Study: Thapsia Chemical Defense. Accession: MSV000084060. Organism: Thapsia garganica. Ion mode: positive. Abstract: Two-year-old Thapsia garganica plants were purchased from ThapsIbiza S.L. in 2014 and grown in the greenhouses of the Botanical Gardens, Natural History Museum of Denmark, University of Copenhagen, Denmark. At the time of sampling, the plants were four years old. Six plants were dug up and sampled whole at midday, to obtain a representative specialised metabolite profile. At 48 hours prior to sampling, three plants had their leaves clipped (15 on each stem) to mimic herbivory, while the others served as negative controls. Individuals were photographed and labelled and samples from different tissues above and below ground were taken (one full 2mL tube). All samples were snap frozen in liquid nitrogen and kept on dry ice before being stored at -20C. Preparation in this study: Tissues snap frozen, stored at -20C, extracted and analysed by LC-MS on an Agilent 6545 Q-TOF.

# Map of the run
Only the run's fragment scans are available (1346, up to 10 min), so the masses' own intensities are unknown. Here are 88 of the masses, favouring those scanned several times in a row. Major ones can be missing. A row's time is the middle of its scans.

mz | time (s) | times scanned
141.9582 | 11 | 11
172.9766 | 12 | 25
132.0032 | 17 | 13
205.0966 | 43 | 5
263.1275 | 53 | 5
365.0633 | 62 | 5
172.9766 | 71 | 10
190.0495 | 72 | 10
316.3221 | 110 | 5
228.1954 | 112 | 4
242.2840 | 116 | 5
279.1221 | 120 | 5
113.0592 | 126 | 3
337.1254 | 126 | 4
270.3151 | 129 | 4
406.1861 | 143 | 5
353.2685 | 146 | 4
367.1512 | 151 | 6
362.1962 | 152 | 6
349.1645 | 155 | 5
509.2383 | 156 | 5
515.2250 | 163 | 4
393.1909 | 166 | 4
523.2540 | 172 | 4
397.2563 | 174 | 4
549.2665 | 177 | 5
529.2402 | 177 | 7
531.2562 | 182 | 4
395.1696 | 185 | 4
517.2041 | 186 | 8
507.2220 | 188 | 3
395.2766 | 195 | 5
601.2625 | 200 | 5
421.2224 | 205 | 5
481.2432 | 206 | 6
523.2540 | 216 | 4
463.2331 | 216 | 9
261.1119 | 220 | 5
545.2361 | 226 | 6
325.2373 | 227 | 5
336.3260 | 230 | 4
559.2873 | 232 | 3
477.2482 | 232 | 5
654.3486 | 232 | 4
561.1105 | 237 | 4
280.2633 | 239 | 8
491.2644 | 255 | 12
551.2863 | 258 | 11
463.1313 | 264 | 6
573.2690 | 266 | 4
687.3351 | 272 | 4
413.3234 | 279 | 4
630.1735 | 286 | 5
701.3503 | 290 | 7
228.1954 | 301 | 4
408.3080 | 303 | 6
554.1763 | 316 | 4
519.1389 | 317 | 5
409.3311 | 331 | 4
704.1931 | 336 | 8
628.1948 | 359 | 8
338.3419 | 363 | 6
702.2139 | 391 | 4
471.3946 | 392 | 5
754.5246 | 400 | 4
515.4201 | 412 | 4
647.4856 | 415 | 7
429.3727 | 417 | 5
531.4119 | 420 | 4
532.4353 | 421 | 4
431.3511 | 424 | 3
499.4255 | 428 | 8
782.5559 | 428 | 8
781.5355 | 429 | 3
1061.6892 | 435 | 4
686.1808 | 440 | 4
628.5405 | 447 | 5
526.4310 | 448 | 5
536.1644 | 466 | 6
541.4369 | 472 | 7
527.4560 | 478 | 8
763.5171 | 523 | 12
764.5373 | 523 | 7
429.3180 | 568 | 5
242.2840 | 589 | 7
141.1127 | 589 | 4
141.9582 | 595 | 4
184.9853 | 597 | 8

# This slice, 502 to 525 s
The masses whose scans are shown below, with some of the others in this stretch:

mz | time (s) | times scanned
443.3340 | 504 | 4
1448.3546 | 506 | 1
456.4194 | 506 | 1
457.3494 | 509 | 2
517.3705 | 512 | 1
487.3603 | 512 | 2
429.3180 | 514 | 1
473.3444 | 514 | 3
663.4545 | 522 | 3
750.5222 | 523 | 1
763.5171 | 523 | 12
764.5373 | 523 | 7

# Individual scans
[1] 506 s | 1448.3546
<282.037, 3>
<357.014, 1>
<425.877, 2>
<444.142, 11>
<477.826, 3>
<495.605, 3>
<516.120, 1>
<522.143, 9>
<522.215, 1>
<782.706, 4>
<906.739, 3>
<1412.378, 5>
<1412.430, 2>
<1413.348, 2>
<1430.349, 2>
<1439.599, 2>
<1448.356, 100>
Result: Neutral losses: H2O to 1430.349, HCl to 1412.378. Formula: undetermined. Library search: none.

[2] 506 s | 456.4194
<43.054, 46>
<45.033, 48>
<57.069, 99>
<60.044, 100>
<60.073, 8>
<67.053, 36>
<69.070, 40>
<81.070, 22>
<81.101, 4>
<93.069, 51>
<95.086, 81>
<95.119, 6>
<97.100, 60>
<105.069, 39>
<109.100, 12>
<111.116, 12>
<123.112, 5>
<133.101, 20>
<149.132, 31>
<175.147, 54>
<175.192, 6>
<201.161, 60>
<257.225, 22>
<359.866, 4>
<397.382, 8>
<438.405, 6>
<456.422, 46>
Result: Ion formula probably C31H54NO+. (p = 0.80)

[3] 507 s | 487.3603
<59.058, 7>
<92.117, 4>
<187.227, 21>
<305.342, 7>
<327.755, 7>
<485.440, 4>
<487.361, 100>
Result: Ion formula probably C25H52NaO7+. This scan alone may not settle the call.

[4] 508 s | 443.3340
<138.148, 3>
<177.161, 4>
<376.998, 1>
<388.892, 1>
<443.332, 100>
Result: Ion formula probably C23H48NaO6+. This scan alone may not settle the call.

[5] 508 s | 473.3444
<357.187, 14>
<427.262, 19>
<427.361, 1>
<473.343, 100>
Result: Ion formula probably C24H50NaO7+. This scan alone may not settle the call.

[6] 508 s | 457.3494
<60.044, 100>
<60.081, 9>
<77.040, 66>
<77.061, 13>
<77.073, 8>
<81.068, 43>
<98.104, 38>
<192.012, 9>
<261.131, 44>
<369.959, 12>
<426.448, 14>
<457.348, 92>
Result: Ion formula probably C24H50NaO6+. This scan alone may not settle the call.

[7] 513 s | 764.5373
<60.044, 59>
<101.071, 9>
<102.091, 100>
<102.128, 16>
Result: Low-mass fragments fit 102.128 C6H16N+, 101.071 C4H9N2O+, 60.044 C2H6NO+. Formula: undetermined. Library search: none.

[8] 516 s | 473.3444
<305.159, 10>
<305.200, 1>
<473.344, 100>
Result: Ion formula probably C24H50NaO7+. This scan alone may not settle the call.

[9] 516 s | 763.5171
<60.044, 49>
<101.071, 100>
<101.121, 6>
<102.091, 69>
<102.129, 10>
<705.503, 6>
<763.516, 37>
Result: Low-mass fragments fit 102.129 C6H16N+, 101.071 C4H9N2O+, 60.044 C2H6NO+. Formula: undetermined. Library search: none.

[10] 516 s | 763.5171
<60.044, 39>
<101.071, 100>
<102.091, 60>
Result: Low-mass fragments fit 101.071 C4H9N2O+, 60.044 C2H6NO+. Formula: undetermined. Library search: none.

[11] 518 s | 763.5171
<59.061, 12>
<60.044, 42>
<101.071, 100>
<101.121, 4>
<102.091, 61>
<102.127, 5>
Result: Low-mass fragments fit 102.127 C6H16N+, 101.071 C4H9N2O+, 60.044 C2H6NO+, 59.061 C2H7N2+. Formula: undetermined. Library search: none.

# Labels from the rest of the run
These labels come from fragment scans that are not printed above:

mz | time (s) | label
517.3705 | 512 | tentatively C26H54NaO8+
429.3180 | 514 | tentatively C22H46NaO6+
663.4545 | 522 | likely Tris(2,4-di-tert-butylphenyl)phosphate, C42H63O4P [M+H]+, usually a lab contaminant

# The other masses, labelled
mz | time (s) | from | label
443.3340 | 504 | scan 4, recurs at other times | tentatively C23H48NaO6+ (perhaps background, or a peak's tail)
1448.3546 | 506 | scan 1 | unassigned
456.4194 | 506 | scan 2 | tentatively C31H54NO+
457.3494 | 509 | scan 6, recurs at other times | tentatively C24H50NaO6+ (perhaps background, or a peak's tail)
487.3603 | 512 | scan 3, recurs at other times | tentatively C25H52NaO7+ (perhaps background, or a peak's tail)
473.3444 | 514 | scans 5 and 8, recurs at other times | tentatively C24H50NaO7+ (perhaps background, or a peak's tail)
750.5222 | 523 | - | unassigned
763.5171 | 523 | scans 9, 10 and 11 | unassigned
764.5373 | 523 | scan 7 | unassigned